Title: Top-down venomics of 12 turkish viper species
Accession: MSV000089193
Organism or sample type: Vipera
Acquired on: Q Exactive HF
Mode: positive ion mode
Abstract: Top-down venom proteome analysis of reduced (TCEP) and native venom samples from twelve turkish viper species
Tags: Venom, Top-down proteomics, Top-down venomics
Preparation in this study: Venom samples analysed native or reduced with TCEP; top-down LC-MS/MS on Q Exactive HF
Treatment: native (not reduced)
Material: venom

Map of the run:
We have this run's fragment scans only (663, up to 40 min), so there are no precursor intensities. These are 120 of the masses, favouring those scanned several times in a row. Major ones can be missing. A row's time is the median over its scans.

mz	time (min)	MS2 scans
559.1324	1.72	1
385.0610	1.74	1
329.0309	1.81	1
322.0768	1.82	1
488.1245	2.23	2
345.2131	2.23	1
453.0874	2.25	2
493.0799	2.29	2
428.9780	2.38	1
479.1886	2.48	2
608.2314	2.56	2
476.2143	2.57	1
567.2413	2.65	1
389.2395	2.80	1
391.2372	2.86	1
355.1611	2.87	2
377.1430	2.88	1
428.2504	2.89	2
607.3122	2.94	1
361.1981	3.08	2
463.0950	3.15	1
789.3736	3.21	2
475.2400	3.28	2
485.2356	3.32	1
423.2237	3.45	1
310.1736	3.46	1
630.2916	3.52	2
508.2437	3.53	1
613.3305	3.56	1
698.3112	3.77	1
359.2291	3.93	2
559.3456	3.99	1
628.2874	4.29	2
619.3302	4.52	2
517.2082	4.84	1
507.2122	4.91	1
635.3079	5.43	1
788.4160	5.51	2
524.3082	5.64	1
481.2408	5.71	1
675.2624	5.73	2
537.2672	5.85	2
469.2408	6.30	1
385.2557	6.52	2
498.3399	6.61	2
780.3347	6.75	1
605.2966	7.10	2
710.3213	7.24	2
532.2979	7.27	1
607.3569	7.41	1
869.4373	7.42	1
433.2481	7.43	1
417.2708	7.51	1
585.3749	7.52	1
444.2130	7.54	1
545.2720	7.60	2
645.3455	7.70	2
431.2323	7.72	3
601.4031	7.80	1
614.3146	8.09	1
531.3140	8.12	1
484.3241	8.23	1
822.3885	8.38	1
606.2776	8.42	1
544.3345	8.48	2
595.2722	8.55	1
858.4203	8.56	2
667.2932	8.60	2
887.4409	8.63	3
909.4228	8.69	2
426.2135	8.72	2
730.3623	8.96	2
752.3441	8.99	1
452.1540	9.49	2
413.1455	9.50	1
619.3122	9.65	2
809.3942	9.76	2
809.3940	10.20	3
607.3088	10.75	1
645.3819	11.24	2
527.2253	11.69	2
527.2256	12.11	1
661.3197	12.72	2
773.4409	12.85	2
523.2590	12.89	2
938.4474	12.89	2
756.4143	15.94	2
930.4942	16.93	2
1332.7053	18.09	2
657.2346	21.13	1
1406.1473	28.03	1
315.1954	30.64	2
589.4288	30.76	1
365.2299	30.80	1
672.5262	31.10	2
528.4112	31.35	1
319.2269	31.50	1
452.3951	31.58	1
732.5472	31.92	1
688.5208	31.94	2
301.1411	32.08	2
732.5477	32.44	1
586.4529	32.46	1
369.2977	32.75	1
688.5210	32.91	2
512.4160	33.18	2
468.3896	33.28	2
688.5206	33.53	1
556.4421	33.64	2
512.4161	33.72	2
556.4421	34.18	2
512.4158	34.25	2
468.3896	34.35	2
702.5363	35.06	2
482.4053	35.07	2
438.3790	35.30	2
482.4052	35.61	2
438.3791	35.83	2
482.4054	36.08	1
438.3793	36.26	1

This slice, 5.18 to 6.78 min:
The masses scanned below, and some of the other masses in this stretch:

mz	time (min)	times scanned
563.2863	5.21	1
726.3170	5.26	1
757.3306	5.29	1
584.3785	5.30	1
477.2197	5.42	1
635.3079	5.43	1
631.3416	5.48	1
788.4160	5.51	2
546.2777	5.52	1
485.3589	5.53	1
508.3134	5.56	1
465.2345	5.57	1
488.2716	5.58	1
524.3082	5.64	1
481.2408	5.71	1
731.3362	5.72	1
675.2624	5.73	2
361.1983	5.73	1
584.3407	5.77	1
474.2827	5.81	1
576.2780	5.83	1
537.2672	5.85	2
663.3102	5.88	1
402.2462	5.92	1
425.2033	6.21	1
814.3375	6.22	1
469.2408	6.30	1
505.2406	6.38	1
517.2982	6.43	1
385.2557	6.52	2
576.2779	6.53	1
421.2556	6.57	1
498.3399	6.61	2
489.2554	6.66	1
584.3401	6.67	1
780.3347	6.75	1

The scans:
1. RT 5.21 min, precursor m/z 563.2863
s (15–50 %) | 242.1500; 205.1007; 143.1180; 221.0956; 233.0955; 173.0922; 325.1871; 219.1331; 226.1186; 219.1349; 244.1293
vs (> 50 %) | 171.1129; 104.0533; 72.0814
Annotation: By mass alone: 173.0922 C7H13N2O3+, 143.1180 C7H15N2O+, 72.0814 C4H10N+.

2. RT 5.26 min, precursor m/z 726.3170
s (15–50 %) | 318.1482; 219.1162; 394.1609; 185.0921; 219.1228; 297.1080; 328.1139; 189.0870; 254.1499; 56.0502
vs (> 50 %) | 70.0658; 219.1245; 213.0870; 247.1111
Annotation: By mass alone: 70.0658 C4H8N+, 56.0502 C3H6N+. Possible markers: 70.0658 (proline immonium).

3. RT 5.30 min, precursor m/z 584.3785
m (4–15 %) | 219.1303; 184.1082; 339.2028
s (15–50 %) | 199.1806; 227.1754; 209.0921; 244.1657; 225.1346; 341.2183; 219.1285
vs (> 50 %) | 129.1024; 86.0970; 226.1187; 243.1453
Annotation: By mass alone: 129.1024 C6H13N2O+, 86.0970 C5H12N+. Possible markers: 86.0970 (leucine or isoleucine immonium).

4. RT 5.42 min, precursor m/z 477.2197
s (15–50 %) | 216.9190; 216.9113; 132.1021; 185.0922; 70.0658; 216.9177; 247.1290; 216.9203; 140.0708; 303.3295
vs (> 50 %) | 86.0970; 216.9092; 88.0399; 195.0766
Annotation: By mass alone: 140.0708 C7H10NO2+, 132.1021 C6H14NO2+, 88.0399 C3H6NO2+, 86.0970 C5H12N+, 70.0658 C4H8N+. Possible markers: 86.0970 (leucine or isoleucine immonium), 70.0658 (proline immonium).

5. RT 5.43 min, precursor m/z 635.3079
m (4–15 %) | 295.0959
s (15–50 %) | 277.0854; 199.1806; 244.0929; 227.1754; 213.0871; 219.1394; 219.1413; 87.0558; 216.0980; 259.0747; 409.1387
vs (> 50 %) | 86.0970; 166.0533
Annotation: By mass alone: 87.0558 C3H7N2O+, 86.0970 C5H12N+. Possible markers: 86.0970 (leucine or isoleucine immonium).

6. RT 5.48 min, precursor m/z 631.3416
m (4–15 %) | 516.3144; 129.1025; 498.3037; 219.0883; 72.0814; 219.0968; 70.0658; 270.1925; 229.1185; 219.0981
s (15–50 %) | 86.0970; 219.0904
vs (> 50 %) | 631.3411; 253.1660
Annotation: By mass alone: 129.1025 C6H13N2O+, 86.0970 C5H12N+, 72.0814 C4H10N+, 70.0658 C4H8N+. Possible markers: 86.0970 (leucine or isoleucine immonium), 70.0658 (proline immonium).

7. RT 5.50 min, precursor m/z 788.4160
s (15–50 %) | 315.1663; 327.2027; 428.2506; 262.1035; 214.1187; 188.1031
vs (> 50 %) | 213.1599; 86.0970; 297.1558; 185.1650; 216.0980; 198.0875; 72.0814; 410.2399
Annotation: By mass alone: 86.0970 C5H12N+, 72.0814 C4H10N+. Possible markers: 86.0970 (leucine or isoleucine immonium).

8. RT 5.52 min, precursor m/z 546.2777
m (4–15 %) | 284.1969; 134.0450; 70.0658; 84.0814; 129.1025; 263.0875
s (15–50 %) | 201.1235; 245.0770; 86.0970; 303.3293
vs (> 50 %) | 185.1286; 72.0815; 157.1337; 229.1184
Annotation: Best ion formula, uncertain: C23H40N5O10+. This spectrum alone may not be enough to confirm it. (p = 0.66).
Peak formulas, by exact mass:
- m/z 70.0658 C4H8N+
- m/z 72.0815 C4H10N+
- m/z 84.0814 C5H10N+
- m/z 86.0970 C5H12N+
- m/z 129.1025 C6H13N2O+
- m/z 134.0450 C4H8NO4+
- m/z 157.1337 C8H17N2O+
- m/z 185.1286 C9H17N2O2+
- m/z 201.1235 C9H17N2O3+
- m/z 229.1184 C10H17N2O4+
- m/z 245.0770 C9H13N2O6+
- m/z 263.0875 C9H15N2O7+
- m/z 284.1969 C14H26N3O3+

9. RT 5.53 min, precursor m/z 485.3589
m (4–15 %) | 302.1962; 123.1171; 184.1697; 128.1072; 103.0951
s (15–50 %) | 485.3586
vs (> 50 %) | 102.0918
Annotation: Likely CC1(C)CC(OC(=O)CCC(=O)OC2CC(C)(C)N(CCO)C(C)(C)C2)CC(C)(C)N1CCO (C26H48N2O6, [M+H]+). (p = 0.72). Likely class: Piperidines.
Peak formulas, by exact mass:
- m/z 102.0918 C5H12NO+
- m/z 123.1171 C9H15+
- m/z 128.1072 C7H14NO+
- m/z 184.1697 C11H22NO+ (piece *C1CC(C)(C)N(CCO)C(C)(C)C1)
- m/z 302.1962 C15H28NO5+ (piece *OC(=O)CCC(=O)OC1CC(C)(C)N(CCO)C(C)(C)C1)
- m/z 485.3586 C26H49N2O6+ precursor
Candidates for C26H48N2O6 [M+H]+, with the chance of each:
- 0.72 CC1(C)CC(OC(=O)CCC(=O)OC2CC(C)(C)N(CCO)C(C)(C)C2)CC(C)(C)N1CCO
- 0.04 CCON1C(C)(C)CC(OC(=O)CCC(=O)OC2CC(C)(C)N(OCC)C(C)(C)C2)CC1(C)C
- 0.24 not listed

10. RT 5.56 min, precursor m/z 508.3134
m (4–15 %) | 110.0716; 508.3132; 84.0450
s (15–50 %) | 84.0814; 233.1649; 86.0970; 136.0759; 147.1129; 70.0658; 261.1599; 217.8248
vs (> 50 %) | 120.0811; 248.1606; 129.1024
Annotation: C25H42N5O6+; most likely C25H41N5O6 as [M+H]+. No structure assigned. (p = 0.94). Likely class: Polypeptides.
Peak formulas, by exact mass:
- m/z 70.0658 C4H8N+
- m/z 84.0450 C4H6NO+
- m/z 84.0814 C5H10N+
- m/z 86.0970 C5H12N+
- m/z 110.0716 C5H8N3+
- m/z 120.0811 C8H10N+
- m/z 129.1024 C6H13N2O+
- m/z 136.0759 C8H10NO+
- m/z 147.1129 C6H15N2O2+
- m/z 233.1649 C14H21N2O+
- m/z 248.1606 C10H22N3O4+
- m/z 261.1599 C15H21N2O2+
- m/z 508.3132 C25H42N5O6+ precursor
Candidates for C25H41N5O6 [M+H]+, with the chance of each:
- 0.10 CC(C)CC(N)C(=O)NC(Cc1ccccc1)C(=O)NC(C(=O)NC(CCCCN)C(=O)O)C(C)O (in silico)
- 0.90 not listed

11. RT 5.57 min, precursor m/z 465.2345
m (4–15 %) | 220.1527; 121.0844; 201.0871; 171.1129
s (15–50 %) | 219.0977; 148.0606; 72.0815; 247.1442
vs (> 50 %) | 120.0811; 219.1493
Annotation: [M+H]+ of C22H32N4O7; a weak lead is CC(NC(=O)C(NC(=O)C(N)Cc1ccccc1)C(C)C)C(=O)NC(CCC(=O)O)C(=O)O or something close to it. (p = 0.51). Likely class: Polypeptides.
Peak formulas, by exact mass:
- m/z 72.0815 C4H10N+
- m/z 120.0811 C8H10N+
- m/z 148.0606 C5H10NO4+
- m/z 171.1129 C8H15N2O2+
- m/z 201.0871 C8H13N2O4+
- m/z 219.0977 C8H15N2O5+
- m/z 219.1493 C13H19N2O+
- m/z 247.1442 C14H19N2O2+

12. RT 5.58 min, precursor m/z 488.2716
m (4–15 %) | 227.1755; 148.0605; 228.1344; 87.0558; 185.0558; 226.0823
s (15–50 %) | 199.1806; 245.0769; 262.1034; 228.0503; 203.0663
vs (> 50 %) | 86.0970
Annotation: Composition C21H38N5O8+; not identified further. (p = 0.95).
Peak formulas, by exact mass:
- m/z 86.0970 C5H12N+
- m/z 87.0558 C3H7N2O+
- m/z 148.0605 C5H10NO4+
- m/z 185.0558 C7H9N2O4+
- m/z 199.1806 C11H23N2O+
- m/z 203.0663 C7H11N2O5+
- m/z 226.0823 C9H12N3O4+
- m/z 227.1755 C12H23N2O2+
- m/z 228.0503 C9H10NO6+
- m/z 228.1344 C10H18N3O3+
- m/z 245.0769 C9H13N2O6+
- m/z 262.1034 C9H16N3O6+

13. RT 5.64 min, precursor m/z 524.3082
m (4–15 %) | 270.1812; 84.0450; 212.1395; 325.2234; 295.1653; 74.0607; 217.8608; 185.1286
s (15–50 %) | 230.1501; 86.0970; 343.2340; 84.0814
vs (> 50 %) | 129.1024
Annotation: C25H42N5O7+; most likely C25H41N5O7 as [M+H]+. No structure assigned. (p = 0.78). Likely class: Polypeptides.
Peak formulas, by exact mass:
- m/z 74.0607 C3H8NO+
- m/z 84.0450 C4H6NO+
- m/z 84.0814 C5H10N+
- m/z 86.0970 C5H12N+
- m/z 129.1024 C6H13N2O+
- m/z 185.1286 C9H17N2O2+
- m/z 212.1395 C10H18N3O2+
- m/z 230.1501 C10H20N3O3+
- m/z 270.1812 C13H24N3O3+
- m/z 295.1653 C15H23N2O4+
- m/z 343.2340 C16H31N4O4+ (loss of C9H11NO3)

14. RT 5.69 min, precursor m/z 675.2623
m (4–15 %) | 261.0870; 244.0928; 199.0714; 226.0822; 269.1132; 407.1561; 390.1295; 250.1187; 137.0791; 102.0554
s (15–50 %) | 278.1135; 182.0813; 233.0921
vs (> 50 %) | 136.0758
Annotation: C30H39N6O12+; most likely C30H38N6O12 as [M+H]+. No structure assigned. (p = 1.00). Likely class: Carboxylic acids and derivatives.
Peak formulas, by exact mass:
- m/z 102.0554 C4H8NO2+
- m/z 136.0758 C8H10NO+
- m/z 182.0813 C9H12NO3+
- m/z 199.0714 C8H11N2O4+
- m/z 226.0822 C9H12N3O4+
- m/z 233.0921 C12H13N2O3+
- m/z 244.0928 C9H14N3O5+
- m/z 250.1187 C12H16N3O3+
- m/z 261.0870 C13H13N2O4+
Candidates for C30H38N6O12 [M+H]+, with the chance of each:
- 0.10 NC(=O)CC(NC(=O)C(N)Cc1ccc(O)cc1)C(=O)NC(CCC(=O)O)C(=O)NC(CO)C(=O)NC(Cc1ccc(O)cc1)C(=O)O (in silico)
- 0.90 not listed

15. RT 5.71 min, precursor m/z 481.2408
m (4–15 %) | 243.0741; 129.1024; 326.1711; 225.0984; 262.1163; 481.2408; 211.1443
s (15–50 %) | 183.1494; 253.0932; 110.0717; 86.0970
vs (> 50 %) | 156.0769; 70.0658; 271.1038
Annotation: Candidate ion formulas, none certain: C21H33N6O7+ 0.35. By mass alone: 156.0769 C6H10N3O2+, 129.1024 C6H13N2O+, 110.0717 C5H8N3+, 86.0970 C5H12N+, 70.0658 C4H8N+. Possible markers: 110.0717 (histidine immonium), 86.0970 (leucine or isoleucine immonium), 70.0658 (proline immonium).

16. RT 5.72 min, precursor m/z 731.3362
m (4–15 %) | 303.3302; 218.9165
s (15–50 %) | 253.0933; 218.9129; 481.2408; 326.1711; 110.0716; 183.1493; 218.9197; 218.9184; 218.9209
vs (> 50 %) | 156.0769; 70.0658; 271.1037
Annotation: C33H47N8O11+; most likely C33H46N8O11 as [M+H]+. No structure assigned. (p = 0.71).
Peak formulas, by exact mass:
- m/z 70.0658 C4H8N+
- m/z 110.0716 C5H8N3+
- m/z 156.0769 C6H10N3O2+
- m/z 183.1493 C10H19N2O+
Candidates for C33H46N8O11 [M+H]+, with the chance of each:
- 0.10 CCC(C)C(NC(=O)C(CO)NC(=O)C(Cc1ccc(O)cc1)NC(=O)C1CCCN1)C(=O)NC(CC(=O)O)C(=O)NC(Cc1cnc[nH]1)C(=O)O (in silico)
- 0.90 not listed

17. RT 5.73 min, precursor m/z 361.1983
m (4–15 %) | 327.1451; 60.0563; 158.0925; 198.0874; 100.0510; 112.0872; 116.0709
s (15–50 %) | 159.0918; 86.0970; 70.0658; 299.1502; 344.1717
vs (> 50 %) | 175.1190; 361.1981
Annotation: C17H25N6O3+; most likely C17H24N6O3 as [M+H]+. No structure assigned. (p = 0.97). Likely class: Carboxylic acids and derivatives.
Peak formulas, by exact mass:
- m/z 70.0658 C4H8N+
- m/z 86.0970 C5H12N+
- m/z 100.0510 C3H6N3O+
- m/z 112.0872 C5H10N3+
- m/z 116.0709 C5H10NO2+
- m/z 158.0925 C6H12N3O2+
- m/z 159.0918 C10H11N2+
- m/z 175.1190 C6H15N4O2+ (loss of C11H10N2O)
- m/z 198.0874 C8H12N3O3+ (loss of C9H13N3)
- m/z 299.1502 C16H19N4O2+ (loss of CH6N2O)
- m/z 344.1717 C17H22N5O3+ (loss of NH3)
- m/z 361.1981 C17H25N6O3+ precursor
Candidates for C17H24N6O3 [M+H]+, with the chance of each:
- 0.23 N=C(N)NCCCC(N)C(=O)NC(Cc1c[nH]c2ccccc12)C(=O)O
- 0.16 tryptophylarginine, NC(N)=NCCCC(NC(=O)C(N)Cc1c[nH]c2ccccc12)C(=O)O
- 0.09 NC(N)=NCCCC(N)C(=O)OC(=O)C(N)Cc1c[nH]c2ccccc12
- 0.52 not listed

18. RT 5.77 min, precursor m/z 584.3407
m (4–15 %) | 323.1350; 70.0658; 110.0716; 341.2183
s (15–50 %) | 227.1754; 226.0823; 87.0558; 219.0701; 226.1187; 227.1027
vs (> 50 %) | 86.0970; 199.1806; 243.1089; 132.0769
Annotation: C26H46N7O8+; most likely C26H45N7O8 as [M+H]+. No structure assigned. (p = 0.98). Likely class: Polypeptides.
Peak formulas, by exact mass:
- m/z 70.0658 C4H8N+
- m/z 86.0970 C5H12N+
- m/z 87.0558 C3H7N2O+
- m/z 110.0716 C5H8N3+
- m/z 132.0769 C4H10N3O2+
- m/z 199.1806 C11H23N2O+
- m/z 226.0823 C9H12N3O4+
- m/z 226.1187 C10H16N3O3+
- m/z 227.1027 C10H15N2O4+
- m/z 227.1754 C12H23N2O2+

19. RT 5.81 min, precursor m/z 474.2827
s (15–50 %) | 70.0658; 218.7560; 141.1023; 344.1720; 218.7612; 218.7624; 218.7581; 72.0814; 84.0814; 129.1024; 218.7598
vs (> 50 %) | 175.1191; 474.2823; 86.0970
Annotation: Best ion formula, uncertain: C23H36N7O4+. (p = 0.57).
Peak formulas, by exact mass:
- m/z 70.0658 C4H8N+
- m/z 72.0814 C4H10N+
- m/z 84.0814 C5H10N+
- m/z 86.0970 C5H12N+
- m/z 129.1024 C6H13N2O+
- m/z 141.1023 C7H13N2O+
- m/z 175.1191 C6H15N4O2+
- m/z 344.1720 C17H22N5O3+ (loss of C6H14N2O)
- m/z 474.2823 C23H36N7O4+ precursor
Candidates for C23H35N7O4 [M+H]+, with the chance of each:
- 0.17 leucyltryptophylarginine, CC(C)CC(N)C(=O)NC(Cc1c[nH]c2ccccc12)C(=O)NC(CCCN=C(N)N)C(=O)O
- 0.13 WIR, CCC(C)C(NC(=O)C(N)Cc1c[nH]c2ccccc12)C(=O)NC(CCCN=C(N)N)C(=O)O
- 0.13 CC(C)CC(NC(=O)C(N)Cc1c[nH]c2ccccc12)C(=O)NC(CCCN=C(N)N)C(=O)O
- 0.09 CCC(C)C(N)C(=O)NC(Cc1c[nH]c2ccccc12)C(=O)NC(CCCN=C(N)N)C(=O)O
- 0.48 not listed

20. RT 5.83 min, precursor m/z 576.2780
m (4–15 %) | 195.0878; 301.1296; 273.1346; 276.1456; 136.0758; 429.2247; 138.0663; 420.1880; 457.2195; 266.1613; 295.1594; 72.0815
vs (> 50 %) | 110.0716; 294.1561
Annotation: C26H38N7O8+; most likely C26H37N7O8 as [M+H]+. No structure assigned. (p = 1.00). Likely class: Polypeptides.
Peak formulas, by exact mass:
- m/z 72.0815 C4H10N+
- m/z 110.0716 C5H8N3+
- m/z 136.0758 C8H10NO+
- m/z 138.0663 C6H8N3O+
- m/z 420.1880 C19H26N5O6+ (loss of C7H12N2O2)
- m/z 457.2195 C22H29N6O5+ (loss of C4H9NO3)
Candidates for C26H37N7O8 [M+H]+, with the chance of each:
- 0.10 CC(C)C(N)C(=O)NCC(=O)NC(Cc1cnc[nH]1)C(=O)NC(Cc1ccc(O)cc1)C(=O)NC(C(=O)O)C(C)O (in silico)
- 0.90 not listed

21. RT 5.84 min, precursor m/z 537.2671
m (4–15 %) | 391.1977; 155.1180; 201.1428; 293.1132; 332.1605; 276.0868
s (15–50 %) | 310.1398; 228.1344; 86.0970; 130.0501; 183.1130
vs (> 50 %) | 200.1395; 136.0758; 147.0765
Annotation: C24H37N6O8+; most likely C24H36N6O8 as [M+H]+. No structure assigned. (p = 1.00). Likely class: Polypeptides.
Peak formulas, by exact mass:
- m/z 86.0970 C5H12N+
- m/z 130.0501 C5H8NO3+
- m/z 136.0758 C8H10NO+
- m/z 147.0765 C5H11N2O3+
- m/z 155.1180 C8H15N2O+
- m/z 183.1130 C9H15N2O2+
- m/z 200.1395 C9H18N3O2+
- m/z 228.1344 C10H18N3O3+
- m/z 276.0868 C14H14NO5+
- m/z 391.1977 C19H27N4O5+ (loss of C5H10N2O3)

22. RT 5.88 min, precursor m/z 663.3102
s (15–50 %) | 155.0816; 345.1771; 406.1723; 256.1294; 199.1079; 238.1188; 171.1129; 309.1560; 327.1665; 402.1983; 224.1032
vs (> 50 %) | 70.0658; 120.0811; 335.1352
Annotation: By mass alone: 155.0816 C7H11N2O2+, 120.0811 C8H10N+, 70.0658 C4H8N+. Possible markers: 120.0811 (phenylalanine immonium), 70.0658 (proline immonium).

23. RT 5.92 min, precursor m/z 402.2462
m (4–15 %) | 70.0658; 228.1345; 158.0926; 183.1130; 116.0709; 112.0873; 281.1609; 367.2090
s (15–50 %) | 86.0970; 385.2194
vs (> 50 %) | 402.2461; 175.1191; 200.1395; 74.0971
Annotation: [M+H]+ of C16H31N7O5; a weak lead is Ile-Asn-Arg, CCC(C)C(N)C(=O)NC(CC(N)=O)C(=O)NC(CCCN=C(N)N)C(=O)O or something close to it. (p = 0.50). Likely class: Polypeptides.
Peak formulas, by exact mass:
- m/z 70.0658 C4H8N+
- m/z 74.0971 C4H12N+
- m/z 86.0970 C5H12N+
- m/z 112.0873 C5H10N3+
- m/z 116.0709 C5H10NO2+
- m/z 158.0926 C6H12N3O2+
- m/z 175.1191 C6H15N4O2+
- m/z 183.1130 C9H15N2O2+
- m/z 200.1395 C9H18N3O2+
- m/z 228.1345 C10H18N3O3+ (loss of C6H14N4O2)
- m/z 281.1609 C13H21N4O3+ (loss of C3H11N3O2)
- m/z 367.2090 C16H27N6O4+ (loss of H2O + NH3)
- m/z 385.2194 C16H29N6O5+ (loss of NH3)
- m/z 402.2461 C16H32N7O5+ precursor

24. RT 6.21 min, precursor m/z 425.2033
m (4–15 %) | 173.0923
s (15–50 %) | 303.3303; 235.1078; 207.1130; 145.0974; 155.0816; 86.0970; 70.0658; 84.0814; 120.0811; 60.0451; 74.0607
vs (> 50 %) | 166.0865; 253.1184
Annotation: Best ion formula, uncertain: C19H29N4O7+. (p = 0.64).
Peak formulas, by exact mass:
- m/z 60.0451 C2H6NO+
- m/z 70.0658 C4H8N+
- m/z 74.0607 C3H8NO+
- m/z 84.0814 C5H10N+
- m/z 86.0970 C5H12N+
- m/z 120.0811 C8H10N+
- m/z 145.0974 C6H13N2O2+
- m/z 155.0816 C7H11N2O2+
- m/z 166.0865 C9H12NO2+
- m/z 173.0923 C7H13N2O3+
- m/z 207.1130 C11H15N2O2+
- m/z 235.1078 C12H15N2O3+ (loss of C7H14N2O4)
- m/z 253.1184 C12H17N2O4+ (loss of C7H12N2O3)

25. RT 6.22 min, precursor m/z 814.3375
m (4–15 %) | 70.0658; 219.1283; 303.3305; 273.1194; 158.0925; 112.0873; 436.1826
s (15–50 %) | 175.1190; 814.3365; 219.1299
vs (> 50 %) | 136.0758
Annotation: By mass alone: 158.0925 C6H12N3O2+, 136.0758 C8H10NO+, 70.0658 C4H8N+. Possible markers: 136.0758 (tyrosine immonium).

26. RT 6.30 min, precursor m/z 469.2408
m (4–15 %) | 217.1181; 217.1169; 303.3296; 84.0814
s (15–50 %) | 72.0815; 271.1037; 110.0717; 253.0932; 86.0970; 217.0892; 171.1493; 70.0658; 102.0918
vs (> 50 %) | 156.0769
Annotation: Best ion formula, uncertain: C20H33N6O7+. (p = 0.70).
Peak formulas, by exact mass:
- m/z 70.0658 C4H8N+
- m/z 72.0815 C4H10N+
- m/z 84.0814 C5H10N+
- m/z 86.0970 C5H12N+
- m/z 102.0918 C5H12NO+
- m/z 110.0717 C5H8N3+
- m/z 156.0769 C6H10N3O2+
- m/z 171.1493 C9H19N2O+
- m/z 253.0932 C10H13N4O4+
- m/z 271.1037 C10H15N4O5+ (loss of C10H18N2O2)

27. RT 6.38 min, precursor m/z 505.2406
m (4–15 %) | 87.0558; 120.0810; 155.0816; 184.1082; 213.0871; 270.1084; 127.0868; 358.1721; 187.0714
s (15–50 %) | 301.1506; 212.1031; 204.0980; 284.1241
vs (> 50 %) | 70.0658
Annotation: C23H33N6O7+; most likely C23H32N6O7 as [M+H]+. No structure assigned. (p = 1.00). Likely class: Polypeptides.
Peak formulas, by exact mass:
- m/z 70.0658 C4H8N+
- m/z 87.0558 C3H7N2O+
- m/z 120.0810 C8H10N+
- m/z 127.0868 C6H11N2O+
- m/z 155.0816 C7H11N2O2+
- m/z 184.1082 C8H14N3O2+
- m/z 187.0714 C7H11N2O4+
- m/z 204.0980 C7H14N3O4+
- m/z 212.1031 C9H14N3O3+
- m/z 213.0871 C9H13N2O4+
- m/z 301.1506 C12H21N4O5+
- m/z 358.1721 C14H24N5O6+ (loss of C9H9NO)
Candidates for C23H32N6O7 [M+H]+, with the chance of each:
- 0.12 CC(NC(=O)C(CC(N)=O)NC(=O)C1CCCN1C(=O)CNC(=O)C(N)Cc1ccccc1)C(=O)O (in silico)
- 0.88 not listed

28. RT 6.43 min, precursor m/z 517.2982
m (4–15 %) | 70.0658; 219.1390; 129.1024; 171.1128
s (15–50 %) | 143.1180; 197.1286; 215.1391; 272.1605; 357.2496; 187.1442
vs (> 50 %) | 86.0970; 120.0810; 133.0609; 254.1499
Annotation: Best ion formula, uncertain: C22H41N6O8+. (p = 0.54).
Peak formulas, by exact mass:
- m/z 70.0658 C4H8N+
- m/z 86.0970 C5H12N+
- m/z 120.0810 C8H10N+
- m/z 129.1024 C6H13N2O+
- m/z 133.0609 C4H9N2O3+
- m/z 143.1180 C7H15N2O+
- m/z 171.1128 C8H15N2O2+
- m/z 187.1442 C9H19N2O2+
- m/z 197.1286 C10H17N2O2+
- m/z 215.1391 C10H19N2O3+
- m/z 219.1390 C14H19O2+
- m/z 254.1499 C12H20N3O3+
- m/z 272.1605 C12H22N3O4+
- m/z 357.2496 C17H33N4O4+ (loss of C5H8N2O4)

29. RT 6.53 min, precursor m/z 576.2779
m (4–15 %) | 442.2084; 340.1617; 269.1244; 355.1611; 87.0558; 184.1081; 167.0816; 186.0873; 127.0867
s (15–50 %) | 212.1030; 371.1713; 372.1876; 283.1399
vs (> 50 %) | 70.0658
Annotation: Best ion formula, uncertain: C26H38N7O8+. Another ion of the same compound would help confirm this. (p = 0.54).
Peak formulas, by exact mass:
- m/z 70.0658 C4H8N+
- m/z 87.0558 C3H7N2O+
- m/z 127.0867 C6H11N2O+
- m/z 167.0816 C8H11N2O2+
- m/z 184.1081 C8H14N3O2+
- m/z 186.0873 C7H12N3O3+
- m/z 212.1030 C9H14N3O3+
- m/z 283.1399 C11H23O8+
- m/z 340.1617 C14H22N5O5+
- m/z 442.2084 C22H28N5O5+ (loss of C4H10N2O3)

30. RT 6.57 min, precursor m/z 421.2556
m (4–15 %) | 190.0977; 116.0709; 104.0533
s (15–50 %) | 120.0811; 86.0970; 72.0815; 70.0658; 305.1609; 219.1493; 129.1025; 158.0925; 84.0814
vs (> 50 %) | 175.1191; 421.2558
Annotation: [M+H]+ of C20H32N6O4; a weak lead is Val-Phe-Arg, CC(C)C(N)C(=O)NC(Cc1ccccc1)C(=O)NC(CCCN=C(N)N)C(=O)O or something close to it. (p = 0.65). Likely class: Polypeptides.
Peak formulas, by exact mass:
- m/z 70.0658 C4H8N+
- m/z 72.0815 C4H10N+
- m/z 84.0814 C5H10N+
- m/z 86.0970 C5H12N+
- m/z 116.0709 C5H10NO2+
- m/z 120.0811 C8H10N+
- m/z 129.1025 C6H13N2O+
- m/z 158.0925 C6H12N3O2+
- m/z 175.1191 C6H15N4O2+
- m/z 190.0977 C10H12N3O+
- m/z 219.1493 C13H19N2O+
- m/z 305.1609 C15H21N4O3+ (loss of C5H12N2O)
- m/z 421.2558 C20H33N6O4+ precursor

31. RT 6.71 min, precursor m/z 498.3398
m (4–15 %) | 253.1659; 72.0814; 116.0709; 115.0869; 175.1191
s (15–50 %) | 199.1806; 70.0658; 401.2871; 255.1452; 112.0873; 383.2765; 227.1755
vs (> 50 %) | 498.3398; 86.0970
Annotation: C23H44N7O5+; most likely C23H43N7O5 as [M+H]+. No structure assigned. (p = 0.99). Likely class: Polypeptides.
Peak formulas, by exact mass:
- m/z 70.0658 C4H8N+
- m/z 72.0814 C4H10N+
- m/z 86.0970 C5H12N+
- m/z 112.0873 C5H10N3+
- m/z 115.0869 C5H11N2O+
- m/z 116.0709 C5H10NO2+
- m/z 175.1191 C6H15N4O2+
- m/z 199.1806 C11H23N2O+
- m/z 227.1755 C12H23N2O2+
- m/z 253.1659 C12H21N4O2+
- m/z 255.1452 C11H19N4O3+
- m/z 383.2765 C18H35N6O3+ (loss of C5H9NO2)
- m/z 401.2871 C18H37N6O4+ (loss of C5H7NO)
- m/z 498.3398 C23H44N7O5+ precursor

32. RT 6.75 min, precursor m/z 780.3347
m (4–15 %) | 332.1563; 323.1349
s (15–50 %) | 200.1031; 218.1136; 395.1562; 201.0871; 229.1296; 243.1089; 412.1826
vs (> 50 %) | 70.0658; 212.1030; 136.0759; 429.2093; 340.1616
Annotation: By mass alone: 136.0759 C8H10NO+, 70.0658 C4H8N+. Possible markers: 136.0759 (tyrosine immonium), 70.0658 (proline immonium).

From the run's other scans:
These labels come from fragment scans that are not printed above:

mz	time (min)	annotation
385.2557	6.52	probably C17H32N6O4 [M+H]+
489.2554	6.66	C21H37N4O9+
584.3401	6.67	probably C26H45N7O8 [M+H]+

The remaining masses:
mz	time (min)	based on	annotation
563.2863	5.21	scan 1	not assigned
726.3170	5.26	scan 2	not assigned
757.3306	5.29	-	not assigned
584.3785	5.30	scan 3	not assigned
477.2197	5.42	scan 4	not assigned
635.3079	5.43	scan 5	not assigned
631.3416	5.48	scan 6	not assigned
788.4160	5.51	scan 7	not assigned
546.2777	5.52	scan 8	tentatively C23H40N5O10+
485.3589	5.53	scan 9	likely CC1(C)CC(OC(=O)CCC(=O)OC2CC(C)(C)N(CCO)C(C)(C)C2)CC(C)(C)N1CCO, C26H48N2O6 [M+H]+, usually a lab contaminant
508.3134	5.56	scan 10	probably C25H41N5O6 [M+H]+
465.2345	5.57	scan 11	tentatively CC(NC(=O)C(NC(=O)C(N)Cc1ccccc1)C(C)C)C(=O)NC(CCC(=O)O)C(=O)O or an isomer, C22H32N4O7 [M+H]+
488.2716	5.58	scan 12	C21H38N5O8+
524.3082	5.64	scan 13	probably C25H41N5O7 [M+H]+
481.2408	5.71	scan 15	not assigned
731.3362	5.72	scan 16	probably C33H46N8O11 [M+H]+
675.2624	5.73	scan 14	probably C30H38N6O12 [M+H]+
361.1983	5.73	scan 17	probably C17H24N6O3 [M+H]+
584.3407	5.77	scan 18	probably C26H45N7O8 [M+H]+
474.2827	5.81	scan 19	tentatively C23H36N7O4+
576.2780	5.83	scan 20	probably C26H37N7O8 [M+H]+
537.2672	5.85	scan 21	probably C24H36N6O8 [M+H]+
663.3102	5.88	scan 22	not assigned
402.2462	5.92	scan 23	tentatively Ile-Asn-Arg or an isomer, C16H31N7O5 [M+H]+
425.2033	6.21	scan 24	tentatively C19H29N4O7+
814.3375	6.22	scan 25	not assigned
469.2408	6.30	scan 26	tentatively C20H33N6O7+
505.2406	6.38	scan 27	probably C23H32N6O7 [M+H]+
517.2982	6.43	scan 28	tentatively C22H41N6O8+
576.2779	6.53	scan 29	tentatively C26H38N7O8+
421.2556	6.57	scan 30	tentatively Val-Phe-Arg or an isomer, C20H32N6O4 [M+H]+
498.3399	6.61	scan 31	probably C23H43N7O5 [M+H]+
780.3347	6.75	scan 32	not assigned